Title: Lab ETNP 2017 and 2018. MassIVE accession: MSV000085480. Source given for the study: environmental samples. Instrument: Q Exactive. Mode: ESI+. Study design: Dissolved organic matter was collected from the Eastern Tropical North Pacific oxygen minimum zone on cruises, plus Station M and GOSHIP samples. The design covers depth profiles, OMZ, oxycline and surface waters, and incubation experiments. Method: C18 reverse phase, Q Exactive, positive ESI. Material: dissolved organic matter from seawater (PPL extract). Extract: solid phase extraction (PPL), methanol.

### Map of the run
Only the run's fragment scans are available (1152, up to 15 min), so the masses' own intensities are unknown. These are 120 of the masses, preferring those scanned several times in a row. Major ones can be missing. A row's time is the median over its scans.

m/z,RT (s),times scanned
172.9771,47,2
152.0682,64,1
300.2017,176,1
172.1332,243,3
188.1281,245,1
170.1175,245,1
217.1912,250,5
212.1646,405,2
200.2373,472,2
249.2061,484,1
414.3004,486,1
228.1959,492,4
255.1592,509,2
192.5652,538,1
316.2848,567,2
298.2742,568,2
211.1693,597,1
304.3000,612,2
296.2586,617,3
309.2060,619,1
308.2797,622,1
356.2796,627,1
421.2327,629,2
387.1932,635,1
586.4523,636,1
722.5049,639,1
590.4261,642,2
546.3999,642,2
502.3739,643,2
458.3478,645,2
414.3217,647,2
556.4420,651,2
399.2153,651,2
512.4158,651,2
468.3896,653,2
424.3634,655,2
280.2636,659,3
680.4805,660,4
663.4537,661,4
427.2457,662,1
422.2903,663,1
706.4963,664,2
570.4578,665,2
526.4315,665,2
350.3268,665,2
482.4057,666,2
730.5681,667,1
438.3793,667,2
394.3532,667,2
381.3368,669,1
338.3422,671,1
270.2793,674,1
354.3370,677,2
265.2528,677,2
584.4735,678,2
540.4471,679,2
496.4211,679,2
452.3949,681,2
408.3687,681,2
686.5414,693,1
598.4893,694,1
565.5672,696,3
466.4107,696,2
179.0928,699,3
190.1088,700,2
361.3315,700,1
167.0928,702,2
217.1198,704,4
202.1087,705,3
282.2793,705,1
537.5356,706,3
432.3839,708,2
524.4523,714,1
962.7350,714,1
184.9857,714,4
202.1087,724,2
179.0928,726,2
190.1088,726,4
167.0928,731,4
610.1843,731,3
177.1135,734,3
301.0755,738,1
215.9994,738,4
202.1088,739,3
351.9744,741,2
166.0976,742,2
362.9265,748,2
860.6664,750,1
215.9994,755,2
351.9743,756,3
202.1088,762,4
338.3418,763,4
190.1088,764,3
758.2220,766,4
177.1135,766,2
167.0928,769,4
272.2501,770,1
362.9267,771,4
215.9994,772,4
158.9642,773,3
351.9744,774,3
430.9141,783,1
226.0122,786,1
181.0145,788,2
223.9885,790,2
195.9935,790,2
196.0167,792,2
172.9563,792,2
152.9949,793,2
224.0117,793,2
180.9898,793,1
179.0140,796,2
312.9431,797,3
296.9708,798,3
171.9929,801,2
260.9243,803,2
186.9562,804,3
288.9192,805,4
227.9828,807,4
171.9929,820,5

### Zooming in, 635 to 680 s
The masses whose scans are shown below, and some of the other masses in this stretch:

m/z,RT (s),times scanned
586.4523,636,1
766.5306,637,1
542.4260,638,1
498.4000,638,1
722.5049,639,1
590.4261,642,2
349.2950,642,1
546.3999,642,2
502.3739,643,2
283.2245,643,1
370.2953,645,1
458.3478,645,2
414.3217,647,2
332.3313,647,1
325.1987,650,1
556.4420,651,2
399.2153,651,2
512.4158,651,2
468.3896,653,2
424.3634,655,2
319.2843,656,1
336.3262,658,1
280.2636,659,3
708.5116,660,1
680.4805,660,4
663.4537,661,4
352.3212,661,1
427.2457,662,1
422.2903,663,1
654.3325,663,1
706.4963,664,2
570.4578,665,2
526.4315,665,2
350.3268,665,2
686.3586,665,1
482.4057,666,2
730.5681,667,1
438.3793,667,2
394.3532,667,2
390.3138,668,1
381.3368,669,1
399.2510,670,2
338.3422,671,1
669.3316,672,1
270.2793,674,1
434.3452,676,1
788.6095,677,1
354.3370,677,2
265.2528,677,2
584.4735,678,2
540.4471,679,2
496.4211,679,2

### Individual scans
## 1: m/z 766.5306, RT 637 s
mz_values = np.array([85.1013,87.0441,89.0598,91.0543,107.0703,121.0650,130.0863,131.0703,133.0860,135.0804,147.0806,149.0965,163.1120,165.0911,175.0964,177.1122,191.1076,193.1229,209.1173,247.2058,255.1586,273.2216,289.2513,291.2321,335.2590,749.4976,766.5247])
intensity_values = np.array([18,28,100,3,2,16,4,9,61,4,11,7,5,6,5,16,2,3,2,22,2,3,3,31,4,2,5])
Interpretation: Tentatively CCCCCCCCCc1ccc(OCCOCCOCCOCCOCCOCCOCCOCCOCCOCCOCCOCCO)cc1 or a related isomer (C39H72O13, [M+NH4]+). Confidence 0.52.
Ranked candidates for C39H72O13 [M+NH4]+: CCCCCCCCCc1ccc(OCCOCCOCCOCCOCCOCCOCCOCCOCCOCCOCCOCCO)cc1 0.33; CCCCCCC(C)(C)c1ccc(OCCOCCOCCOCCOCCOCCOCCOCCOCCOCCOCCOCCO)cc1 0.04; none of these 0.63
Peaks: 766.5247: precursor; 335.2590: C21H35O3+; 291.2321: C19H31O2+; 247.2058: C17H27O+; 177.1122: C8H17O4+; 175.0964: C8H15O4+; 165.0911: C10H13O2+; 163.1120: C11H15O+; 149.0965: C10H13O+; 147.0806: C10H11O+; 133.0860: C6H13O3+; 131.0703: C6H11O3+; 121.0650: C8H9O+; 89.0598: C4H9O2+; 87.0441: C4H7O2+; 85.1013: C6H13+

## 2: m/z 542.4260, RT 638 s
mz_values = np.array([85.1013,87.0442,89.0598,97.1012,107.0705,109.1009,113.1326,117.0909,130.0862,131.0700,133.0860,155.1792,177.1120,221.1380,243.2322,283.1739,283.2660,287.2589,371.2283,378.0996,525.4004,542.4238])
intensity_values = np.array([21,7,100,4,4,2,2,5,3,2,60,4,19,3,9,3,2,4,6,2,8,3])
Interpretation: Tentatively CCCCCCCCCCCOCCOCCOCCOCCOCCOCCOCCOCCO or a related isomer (C27H56O9, [M+NH4]+). Confidence 0.52.
Peaks: 542.4238: precursor; 525.4004: C27H57O9+ (loss of NH3); 371.2283: C16H35O9+ (loss of C11H25N); 287.2589: C17H35O3+; 243.2322: C15H31O2+; 177.1120: C8H17O4+; 155.1792: C11H23+; 133.0860: C6H13O3+; 117.0909: C6H13O2+; 89.0598: C4H9O2+; 87.0442: C4H7O2+; 85.1013: C6H13+

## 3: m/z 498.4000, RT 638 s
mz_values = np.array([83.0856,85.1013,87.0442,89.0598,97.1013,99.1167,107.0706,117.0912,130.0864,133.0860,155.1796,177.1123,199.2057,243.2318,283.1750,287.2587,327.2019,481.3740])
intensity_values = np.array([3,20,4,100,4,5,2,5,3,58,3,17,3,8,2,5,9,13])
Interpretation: Tentatively CCCCCCCCCCCOCCOCCOCCOCCOCCOCCOCCO or a related isomer (C25H52O8, [M+NH4]+). Confidence 0.56. Class: Organooxygen compounds.
Peaks: 481.3740: C25H53O8+ (loss of NH3); 327.2019: C14H31O8+ (loss of C11H25N); 243.2318: C15H31O2+; 177.1123: C8H17O4+; 133.0860: C6H13O3+; 117.0912: C6H13O2+; 99.1167: C7H15+; 97.1013: C7H13+; 89.0598: C4H9O2+; 87.0442: C4H7O2+; 85.1013: C6H13+

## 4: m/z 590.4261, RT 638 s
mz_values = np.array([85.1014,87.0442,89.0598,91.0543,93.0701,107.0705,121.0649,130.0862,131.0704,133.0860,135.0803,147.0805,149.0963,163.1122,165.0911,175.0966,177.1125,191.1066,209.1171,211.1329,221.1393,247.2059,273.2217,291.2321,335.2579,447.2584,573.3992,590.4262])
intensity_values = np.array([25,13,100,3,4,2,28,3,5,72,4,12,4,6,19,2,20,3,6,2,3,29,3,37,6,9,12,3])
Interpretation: Tentatively CCCCCCCCCc1ccc(OCCOCCOCCOCCOCCOCCOCCOCCO)cc1 or a related isomer (C31H56O9, [M+NH4]+). Confidence 0.52. Class: Phenol ethers.
Ranked candidates for C31H56O9 [M+NH4]+: CCCCCCCCCc1ccc(OCCOCCOCCOCCOCCOCCOCCOCCO)cc1 0.30; CCCCCCC(C)(C)c1ccc(OCCOCCOCCOCCOCCOCCOCCOCCO)cc1 0.20; none of these 0.50
Peaks: 590.4262: precursor; 573.3992: C31H57O9+ (loss of NH3); 447.2584: C22H39O9+ (loss of C9H21N); 291.2321: C19H31O2+; 247.2059: C17H27O+; 209.1171: C12H17O3+; 165.0911: C10H13O2+; 163.1122: C11H15O+; 147.0805: C10H11O+; 135.0803: C9H11O+; 131.0704: C6H11O3+; 121.0649: C8H9O+; 93.0701: C7H9+; 87.0442: C4H7O2+; 85.1014: C6H13+

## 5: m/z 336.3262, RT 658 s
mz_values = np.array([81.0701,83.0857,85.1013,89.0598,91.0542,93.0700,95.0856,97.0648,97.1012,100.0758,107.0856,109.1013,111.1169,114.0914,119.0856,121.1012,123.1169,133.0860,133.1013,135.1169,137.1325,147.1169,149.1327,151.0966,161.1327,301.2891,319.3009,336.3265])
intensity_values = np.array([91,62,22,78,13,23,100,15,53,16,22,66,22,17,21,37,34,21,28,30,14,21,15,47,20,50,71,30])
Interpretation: Tentative composition C22H42NO+. Confidence 0.87.
Peaks: 336.3265: precursor; 301.2891: C22H37+ (loss of H2O + NH3); 161.1327: C12H17+; 149.1327: C11H17+ (loss of C11H25NO); 147.1169: C11H15+; 137.1325: C10H17+ (loss of C12H25NO); 135.1169: C10H15+; 133.1013: C10H13+; 123.1169: C9H15+; 121.1012: C9H13+; 119.0856: C9H11+; 114.0914: C6H12NO+; 111.1169: C8H15+; 109.1013: C8H13+; 107.0856: C8H11+; 100.0758: C5H10NO+; 97.1012: C7H13+; 97.0648: C6H9O+; 95.0856: C7H11+; 93.0700: C7H9+; 91.0542: C7H7+; 85.1013: C6H13+; 83.0857: C6H11+; 81.0701: C6H9+

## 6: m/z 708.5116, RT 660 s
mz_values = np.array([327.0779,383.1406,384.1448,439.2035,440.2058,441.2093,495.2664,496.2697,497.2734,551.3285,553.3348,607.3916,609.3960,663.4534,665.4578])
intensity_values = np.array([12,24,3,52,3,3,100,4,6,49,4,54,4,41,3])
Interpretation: Precursor loses C2H7N to 663.4534. Formula candidates: C44H71NO4P+, score 0.13.

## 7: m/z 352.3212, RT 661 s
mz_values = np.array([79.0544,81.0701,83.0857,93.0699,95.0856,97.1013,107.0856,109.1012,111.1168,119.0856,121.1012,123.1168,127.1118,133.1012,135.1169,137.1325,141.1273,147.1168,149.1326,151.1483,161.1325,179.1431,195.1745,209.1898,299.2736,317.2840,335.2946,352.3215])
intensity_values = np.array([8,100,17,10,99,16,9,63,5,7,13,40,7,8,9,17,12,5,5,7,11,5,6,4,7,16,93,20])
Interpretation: Tentatively the lipid FA 22:3 (C22H38O2, [M+NH4]+). Confidence 0.55.
Peaks: 352.3215: precursor; 335.2946: C22H39O2+ (loss of NH3); 317.2840: C22H37O+ (loss of H2O + NH3); 299.2736: C22H35+ (loss of 2 H2O + NH3); 209.1898: C14H25O+ (loss of C8H17NO); 195.1745: C13H23O+ (loss of C9H19NO); 179.1431: C12H19O+ (loss of C10H23NO); 161.1325: C12H17+; 151.1483: C11H19+; 149.1326: C11H17+; 147.1168: C11H15+; 141.1273: C9H17O+; 137.1325: C10H17+; 135.1169: C10H15+; 133.1012: C10H13+; 127.1118: C8H15O+; 123.1168: C9H15+; 121.1012: C9H13+; 119.0856: C9H11+; 111.1168: C8H15+; 109.1012: C8H13+; 107.0856: C8H11+; 97.1013: C7H13+; 95.0856: C7H11+; 93.0699: C7H9+; 83.0857: C6H11+; 81.0701: C6H9+; 79.0544: C6H7+

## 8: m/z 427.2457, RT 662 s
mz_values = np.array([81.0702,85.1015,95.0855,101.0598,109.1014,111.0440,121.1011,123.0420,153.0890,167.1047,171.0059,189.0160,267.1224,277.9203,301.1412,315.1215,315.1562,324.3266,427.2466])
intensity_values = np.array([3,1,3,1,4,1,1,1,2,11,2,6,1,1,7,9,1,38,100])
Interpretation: Tentative composition C24H36NaO5+.

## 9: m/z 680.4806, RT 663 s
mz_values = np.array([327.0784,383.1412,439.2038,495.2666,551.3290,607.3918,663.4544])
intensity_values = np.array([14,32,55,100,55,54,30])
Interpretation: Likely Tris(2,4-di-tert-butylphenyl)phosphate, CC(C)(C)c1ccc(OP(=O)(Oc2ccc(C(C)(C)C)cc2C(C)(C)C)Oc2ccc(C(C)(C)C)cc2C(C)(C)C)c(C(C)(C)C)c1 (C42H63O4P, [M+NH4]+). Confidence 0.84. Class: Organic phosphoric acids and derivatives.
Ranked candidates for C42H63O4P [M+NH4]+: Tris(2,4-di-tert-butylphenyl)phosphate, CC(C)(C)c1ccc(OP(=O)(Oc2ccc(C(C)(C)C)cc2C(C)(C)C)Oc2ccc(C(C)(C)C)cc2C(C)(C)C)c(C(C)(C)C)c1 0.84; none of these 0.16
Peaks: 663.4544: C42H64O4P+ (loss of NH3); 607.3918: C38H56O4P+ (loss of C4H11N); 551.3290: C34H48O4P+ (loss of C8H19N); 495.2666: C30H40O4P+ (loss of C12H27N); 439.2038: C26H32O4P+; 383.1412: C22H24O4P+; 327.0784: C18H16O4P+

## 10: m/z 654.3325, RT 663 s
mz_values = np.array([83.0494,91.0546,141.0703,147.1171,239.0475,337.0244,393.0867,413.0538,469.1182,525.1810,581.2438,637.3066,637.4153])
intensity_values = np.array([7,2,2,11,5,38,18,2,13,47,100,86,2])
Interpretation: [M+NH4]+ of C33H50O8P2; best candidate, uncertain: CC(C)(C)c1ccc(OP2(=O)OCC3(CO2)COP(=O)(Oc2ccc(C(C)(C)C)cc2C(C)(C)C)OC3)c(C(C)(C)C)c1. Confidence 0.66. Class: Organic phosphoric acids and derivatives.
Ranked candidates for C33H50O8P2 [M+NH4]+: CC(C)(C)c1ccc(OP2(=O)OCC3(CO2)COP(=O)(Oc2ccc(C(C)(C)C)cc2C(C)(C)C)OC3)c(C(C)(C)C)c1 0.66; none of these 0.34
Peaks: 637.3066: C33H51O8P2+ (loss of NH3); 581.2438: C29H43O8P2+ (loss of C4H11N); 525.1810: C25H35O8P2+ (loss of C8H19N); 469.1182: C21H27O8P2+ (loss of C12H27N); 393.0867: C15H23O8P2+; 337.0244: C11H15O8P2+; 239.0475: C11H12O4P+; 147.1171: C11H15+; 83.0494: C5H7O+

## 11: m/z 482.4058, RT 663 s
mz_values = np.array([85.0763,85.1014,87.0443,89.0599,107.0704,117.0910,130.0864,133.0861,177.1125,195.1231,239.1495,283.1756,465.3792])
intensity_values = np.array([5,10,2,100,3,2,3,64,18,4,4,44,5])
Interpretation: C25H56NO7+; most likely C25H52O7 as [M+NH4]+. No structure assigned. Confidence 0.88. Class: Organooxygen compounds.
Ranked candidates for C25H52O7 [M+NH4]+: CCCCCCCCCCCCCOCCOCCOCCOCCOCCOCCO 0.27; CCCCCCCCCCCC(C)OCCOCCOCCOCCOCCOCCO (in silico) 0.08; none of these 0.65
Peaks: 465.3792: C25H53O7+ (loss of NH3); 283.1756: C12H27O7+ (loss of C13H29N); 85.1014: C6H13+

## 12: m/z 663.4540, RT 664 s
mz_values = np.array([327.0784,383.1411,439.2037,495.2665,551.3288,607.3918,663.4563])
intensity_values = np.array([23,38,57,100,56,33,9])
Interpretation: Elutes with scan 9, and together they fit one molecule, C42H63O4P, as [M+NH4]+ there and [M+H]+ here. Putatively Tris(2,4-di-tert-butylphenyl)phosphate (C42H63O4P, [M+H]+): CC(C)(C)c1ccc(OP(=O)(Oc2ccc(C(C)(C)C)cc2C(C)(C)C)Oc2ccc(C(C)(C)C)cc2C(C)(C)C)c(C(C)(C)C)c1. Compound class: Organic phosphoric acids and derivatives.
Peaks: 663.4563: precursor; 607.3918: C38H56O4P+ (loss of C4H8); 551.3288: C34H48O4P+ (loss of C8H16); 495.2665: C30H40O4P+ (loss of C12H24); 439.2037: C26H32O4P+; 383.1411: C22H24O4P+

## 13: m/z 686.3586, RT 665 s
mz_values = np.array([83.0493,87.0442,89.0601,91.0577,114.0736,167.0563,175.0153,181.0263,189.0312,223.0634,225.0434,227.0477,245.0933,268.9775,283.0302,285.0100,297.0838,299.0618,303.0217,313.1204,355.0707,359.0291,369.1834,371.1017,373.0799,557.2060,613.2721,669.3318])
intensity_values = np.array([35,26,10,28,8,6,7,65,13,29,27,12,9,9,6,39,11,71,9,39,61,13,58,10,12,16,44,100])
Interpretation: Reads as siloxane background ion. Confidence 0.95.

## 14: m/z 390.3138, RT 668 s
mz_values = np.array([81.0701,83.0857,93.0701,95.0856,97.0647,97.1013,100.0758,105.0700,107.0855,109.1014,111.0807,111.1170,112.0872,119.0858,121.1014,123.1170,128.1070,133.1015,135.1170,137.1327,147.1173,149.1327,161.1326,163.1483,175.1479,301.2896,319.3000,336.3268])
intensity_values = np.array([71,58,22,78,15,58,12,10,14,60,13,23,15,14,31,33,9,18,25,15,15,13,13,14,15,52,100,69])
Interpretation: By mass alone: 163.1483 C12H19+, 161.1326 C12H17+, 149.1327 C11H17+, 147.1173 C11H15+, 137.1327 C10H17+, 135.1170 C10H15+, 133.1015 C10H13+, 128.1070 C7H14NO+, 123.1170 C9H15+, 121.1014 C9H13+, 119.0858 C9H11+, 112.0872 C5H10N3+, 111.1170 C8H15+, 111.0807 C7H11O+, 109.1014 C8H13+, 107.0855 C8H11+, 105.0700 C8H9+, 100.0758 C5H10NO+, 97.1013 C7H13+, 97.0647 C6H9O+, 95.0856 C7H11+, 93.0701 C7H9+, 83.0857 C6H11+, 81.0701 C6H9+.

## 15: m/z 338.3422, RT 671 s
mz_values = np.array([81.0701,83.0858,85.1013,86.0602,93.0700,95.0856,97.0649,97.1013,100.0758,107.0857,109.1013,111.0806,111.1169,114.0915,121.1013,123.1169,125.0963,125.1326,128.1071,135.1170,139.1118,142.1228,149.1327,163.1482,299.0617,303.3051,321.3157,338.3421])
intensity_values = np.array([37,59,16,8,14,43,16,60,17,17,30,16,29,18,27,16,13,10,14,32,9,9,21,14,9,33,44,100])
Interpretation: C22H44NO+; most likely C22H43NO as [M+H]+. No structure assigned. Confidence 0.98.
Peaks: 338.3421: precursor; 321.3157: C22H41O+ (loss of NH3); 303.3051: C22H39+ (loss of H2O + NH3); 163.1482: C12H19+; 149.1327: C11H17+; 142.1228: C8H16NO+ (loss of C14H28); 139.1118: C9H15O+ (loss of C13H29N); 135.1170: C10H15+; 128.1071: C7H14NO+; 125.1326: C9H17+; 125.0963: C8H13O+; 123.1169: C9H15+; 121.1013: C9H13+; 114.0915: C6H12NO+; 111.1169: C8H15+; 111.0806: C7H11O+; 109.1013: C8H13+; 107.0857: C8H11+; 100.0758: C5H10NO+; 97.1013: C7H13+; 97.0649: C6H9O+; 95.0856: C7H11+; 93.0700: C7H9+; 86.0602: C4H8NO+; 85.1013: C6H13+; 83.0858: C6H11+; 81.0701: C6H9+

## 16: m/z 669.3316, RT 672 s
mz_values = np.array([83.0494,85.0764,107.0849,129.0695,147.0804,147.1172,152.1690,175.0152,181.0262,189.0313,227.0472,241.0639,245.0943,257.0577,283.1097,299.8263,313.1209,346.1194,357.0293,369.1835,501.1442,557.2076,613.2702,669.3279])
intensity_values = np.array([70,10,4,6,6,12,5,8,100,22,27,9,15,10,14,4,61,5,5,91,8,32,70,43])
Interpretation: C34H55O9P2+; most likely C34H54O9P2 as [M+H]+. No structure assigned. Confidence 0.83.
Ranked candidates for C34H54O9P2 [M+H]+: COP(=O)(OCC1(CO)COP(=O)(Oc2ccc(C(C)(C)C)cc2C(C)(C)C)OC1)Oc1ccc(C(C)(C)C)cc1C(C)(C)C (in silico) 0.19; none of these 0.81
Peaks: 669.3279: precursor; 613.2702: C30H47O9P2+ (loss of C4H8); 557.2076: C26H39O9P2+ (loss of C8H16); 501.1442: C22H31O9P2+ (loss of C12H24); 369.1835: C19H30O5P+; 357.0293: C14H15O7P2+; 313.1209: C15H22O5P+; 283.1097: C14H20O4P+; 257.0577: C11H14O5P+; 245.0943: C11H18O4P+; 227.0472: C10H12O4P+; 189.0313: C7H10O4P+; 181.0262: C5H10O5P+; 175.0152: C6H8O4P+; 147.1172: C11H15+; 147.0804: C10H11O+; 129.0695: C10H9+; 107.0849: C8H11+; 83.0494: C5H7O+

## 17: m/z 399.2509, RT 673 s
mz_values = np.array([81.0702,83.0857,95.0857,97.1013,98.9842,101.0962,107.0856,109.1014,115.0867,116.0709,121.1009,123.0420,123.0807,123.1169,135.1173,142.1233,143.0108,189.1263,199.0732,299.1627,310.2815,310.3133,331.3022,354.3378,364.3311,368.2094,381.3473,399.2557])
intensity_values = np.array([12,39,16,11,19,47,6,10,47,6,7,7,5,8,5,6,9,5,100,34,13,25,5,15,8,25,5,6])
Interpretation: [M+H]+ of C18H39O7P; best candidate, uncertain: Tri(butoxyethyl)phosphate, CCCCOCCOP(=O)(OCCOCCCC)OCCOCCCC. Confidence 0.58.
Ranked candidates for C18H39O7P [M+H]+: Tri(butoxyethyl)phosphate, CCCCOCCOP(=O)(OCCOCCCC)OCCOCCCC 0.58; none of these 0.42
Peaks: 399.2557: precursor; 299.1627: C12H28O6P+ (loss of C6H12O); 199.0732: C6H16O5P+; 143.0108: C2H8O5P+; 135.1173: C10H15+; 123.1169: C9H15+; 123.0807: C8H11O+; 121.1009: C9H13+; 109.1014: C8H13+; 107.0856: C8H11+; 101.0962: C6H13O+; 98.9842: H4O4P+; 97.1013: C7H13+; 95.0857: C7H11+; 83.0857: C6H11+; 81.0702: C6H9+

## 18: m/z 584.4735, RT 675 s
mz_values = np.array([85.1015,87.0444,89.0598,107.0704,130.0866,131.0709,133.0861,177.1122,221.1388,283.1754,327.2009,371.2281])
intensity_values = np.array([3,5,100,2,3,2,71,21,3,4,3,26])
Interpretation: Tentatively CCCCCCCCCCCCCCOCCOCCOCCOCCOCCOCCOCCOCCO or a related isomer (C30H62O9, [M+NH4]+). Confidence 0.60. Class: Organooxygen compounds.
Peaks: 371.2281: C16H35O9+; 177.1122: C8H17O4+; 133.0861: C6H13O3+; 89.0598: C4H9O2+; 87.0444: C4H7O2+

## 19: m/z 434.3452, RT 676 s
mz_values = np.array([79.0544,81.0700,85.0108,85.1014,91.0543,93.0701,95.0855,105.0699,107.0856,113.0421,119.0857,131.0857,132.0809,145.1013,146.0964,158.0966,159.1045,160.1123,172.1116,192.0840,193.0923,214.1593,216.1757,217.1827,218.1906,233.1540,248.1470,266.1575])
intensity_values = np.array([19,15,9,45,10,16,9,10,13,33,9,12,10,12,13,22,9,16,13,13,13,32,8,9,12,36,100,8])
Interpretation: By mass alone: 160.1123 C11H14N+, 158.0966 C11H12N+, 146.0964 C10H12N+, 145.1013 C11H13+, 132.0809 C9H10N+, 131.0857 C10H11+, 119.0857 C9H11+, 107.0856 C8H11+, 105.0699 C8H9+, 95.0855 C7H11+, 93.0701 C7H9+, 91.0543 C7H7+, 85.1014 C6H13+, 81.0700 C6H9+, 79.0544 C6H7+.

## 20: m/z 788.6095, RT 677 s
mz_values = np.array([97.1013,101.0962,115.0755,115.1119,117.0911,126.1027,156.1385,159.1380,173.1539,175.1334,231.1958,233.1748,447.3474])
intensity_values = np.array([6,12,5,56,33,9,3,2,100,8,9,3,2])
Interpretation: C40H86NO13+; most likely C40H82O13 as [M+NH4]+. No structure assigned. Confidence 0.88. Class: Organooxygen compounds.
Ranked candidates for C40H82O13 [M+NH4]+: CCCCOCC(C)OCC(C)OCC(C)OCC(C)OCC(C)OCC(C)OCC(C)OCC(C)OCC(C)OCC(C)OCC(C)OCC(C)O 0.49; CCCCOC(C)COC(C)COC(C)COC(C)COC(C)COC(C)COC(C)COC(C)COC(C)COC(C)COC(C)COC(C)CO 0.15; none of these 0.36
Peaks: 231.1958: C13H27O3+; 175.1334: C9H19O3+; 173.1539: C10H21O2+; 117.0911: C6H13O2+; 115.1119: C7H15O+; 115.0755: C6H11O2+; 101.0962: C6H13O+; 97.1013: C7H13+

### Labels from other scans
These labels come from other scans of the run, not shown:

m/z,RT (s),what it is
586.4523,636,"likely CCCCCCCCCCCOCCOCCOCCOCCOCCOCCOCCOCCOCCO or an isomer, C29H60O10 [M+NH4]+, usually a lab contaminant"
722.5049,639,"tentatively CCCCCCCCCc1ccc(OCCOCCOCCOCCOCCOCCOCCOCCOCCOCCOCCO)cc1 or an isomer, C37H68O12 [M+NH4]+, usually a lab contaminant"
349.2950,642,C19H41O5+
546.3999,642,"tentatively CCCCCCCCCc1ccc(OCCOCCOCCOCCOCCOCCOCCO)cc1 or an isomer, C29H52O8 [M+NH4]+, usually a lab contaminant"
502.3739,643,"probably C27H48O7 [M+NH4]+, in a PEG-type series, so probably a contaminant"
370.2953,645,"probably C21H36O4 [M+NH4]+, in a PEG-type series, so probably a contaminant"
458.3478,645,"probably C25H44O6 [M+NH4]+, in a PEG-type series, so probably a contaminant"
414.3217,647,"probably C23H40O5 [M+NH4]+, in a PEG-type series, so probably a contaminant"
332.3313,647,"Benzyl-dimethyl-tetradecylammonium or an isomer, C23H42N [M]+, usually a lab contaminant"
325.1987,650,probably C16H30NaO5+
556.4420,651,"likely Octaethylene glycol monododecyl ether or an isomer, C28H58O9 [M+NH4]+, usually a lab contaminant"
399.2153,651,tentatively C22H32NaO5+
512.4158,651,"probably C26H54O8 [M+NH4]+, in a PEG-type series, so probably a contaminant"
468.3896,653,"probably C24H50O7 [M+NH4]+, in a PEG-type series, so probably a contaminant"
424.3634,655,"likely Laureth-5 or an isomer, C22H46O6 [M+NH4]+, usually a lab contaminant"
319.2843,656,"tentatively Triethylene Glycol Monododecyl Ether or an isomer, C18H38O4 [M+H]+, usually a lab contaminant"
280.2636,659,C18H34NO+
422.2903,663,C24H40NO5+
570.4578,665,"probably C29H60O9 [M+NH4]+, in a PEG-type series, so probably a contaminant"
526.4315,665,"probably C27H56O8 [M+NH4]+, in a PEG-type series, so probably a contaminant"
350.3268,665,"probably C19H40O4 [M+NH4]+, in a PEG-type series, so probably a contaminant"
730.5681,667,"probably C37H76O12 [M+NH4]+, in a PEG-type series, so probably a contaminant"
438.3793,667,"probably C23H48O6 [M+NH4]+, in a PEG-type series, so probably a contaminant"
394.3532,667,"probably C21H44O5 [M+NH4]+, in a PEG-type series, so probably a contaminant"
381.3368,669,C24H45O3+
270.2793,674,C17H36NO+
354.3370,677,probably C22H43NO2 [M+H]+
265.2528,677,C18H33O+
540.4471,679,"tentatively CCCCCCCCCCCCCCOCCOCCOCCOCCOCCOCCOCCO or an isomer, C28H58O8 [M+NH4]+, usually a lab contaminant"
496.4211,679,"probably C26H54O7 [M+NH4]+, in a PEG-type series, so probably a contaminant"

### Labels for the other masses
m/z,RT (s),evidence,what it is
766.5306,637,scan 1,"tentatively CCCCCCCCCc1ccc(OCCOCCOCCOCCOCCOCCOCCOCCOCCOCCOCCOCCO)cc1 or an isomer, C39H72O13 [M+NH4]+, usually a lab contaminant"
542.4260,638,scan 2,"tentatively CCCCCCCCCCCOCCOCCOCCOCCOCCOCCOCCOCCO or an isomer, C27H56O9 [M+NH4]+, usually a lab contaminant"
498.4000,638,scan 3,"tentatively CCCCCCCCCCCOCCOCCOCCOCCOCCOCCOCCO or an isomer, C25H52O8 [M+NH4]+, usually a lab contaminant"
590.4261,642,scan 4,"tentatively CCCCCCCCCc1ccc(OCCOCCOCCOCCOCCOCCOCCOCCO)cc1 or an isomer, C31H56O9 [M+NH4]+, usually a lab contaminant"
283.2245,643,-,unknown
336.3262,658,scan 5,tentatively C22H42NO+
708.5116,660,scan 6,unknown
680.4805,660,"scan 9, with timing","probably [M+NH4]+ of the molecule that gives 663.4537 (putatively Tris(2,4-di-tert-butylphenyl)phosphate), usually a lab contaminant"
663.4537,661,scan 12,"putatively Tris(2,4-di-tert-butylphenyl)phosphate, C42H63O4P [M+H]+, usually a lab contaminant"
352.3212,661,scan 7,"tentatively FA 22:3, C22H38O2 [M+NH4]+"
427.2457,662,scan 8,tentatively C24H36NaO5+
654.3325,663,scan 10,"tentatively CC(C)(C)c1ccc(OP2(=O)OCC3(CO2)COP(=O)(Oc2ccc(C(C)(C)C)cc2C(C)(C)C)OC3)c(C(C)(C)C)c1, C33H50O8P2 [M+NH4]+, usually a lab contaminant"
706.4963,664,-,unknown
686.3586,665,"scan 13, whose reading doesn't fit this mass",unknown
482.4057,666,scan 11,"probably C25H52O7 [M+NH4]+, in a PEG-type series, so probably a contaminant"
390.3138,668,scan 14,unknown
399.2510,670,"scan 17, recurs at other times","tentatively Tri(butoxyethyl)phosphate, C18H39O7P [M+H]+, usually a lab contaminant (perhaps background, or a peak's tail)"
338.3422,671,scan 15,probably C22H43NO [M+H]+
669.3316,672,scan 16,probably C34H54O9P2 [M+H]+
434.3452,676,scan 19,unknown
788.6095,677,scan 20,probably C40H82O13 [M+NH4]+
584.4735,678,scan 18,"tentatively CCCCCCCCCCCCCCOCCOCCOCCOCCOCCOCCOCCOCCO or an isomer, C30H62O9 [M+NH4]+, usually a lab contaminant"

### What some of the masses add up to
- At 661 s, 2 masses probably come from one molecule, putatively Tris(2,4-di-tert-butylphenyl)phosphate (C42H63O4P), usually a lab contaminant: 663.4537 [M+H]+ and 680.4805 [M+NH4]+.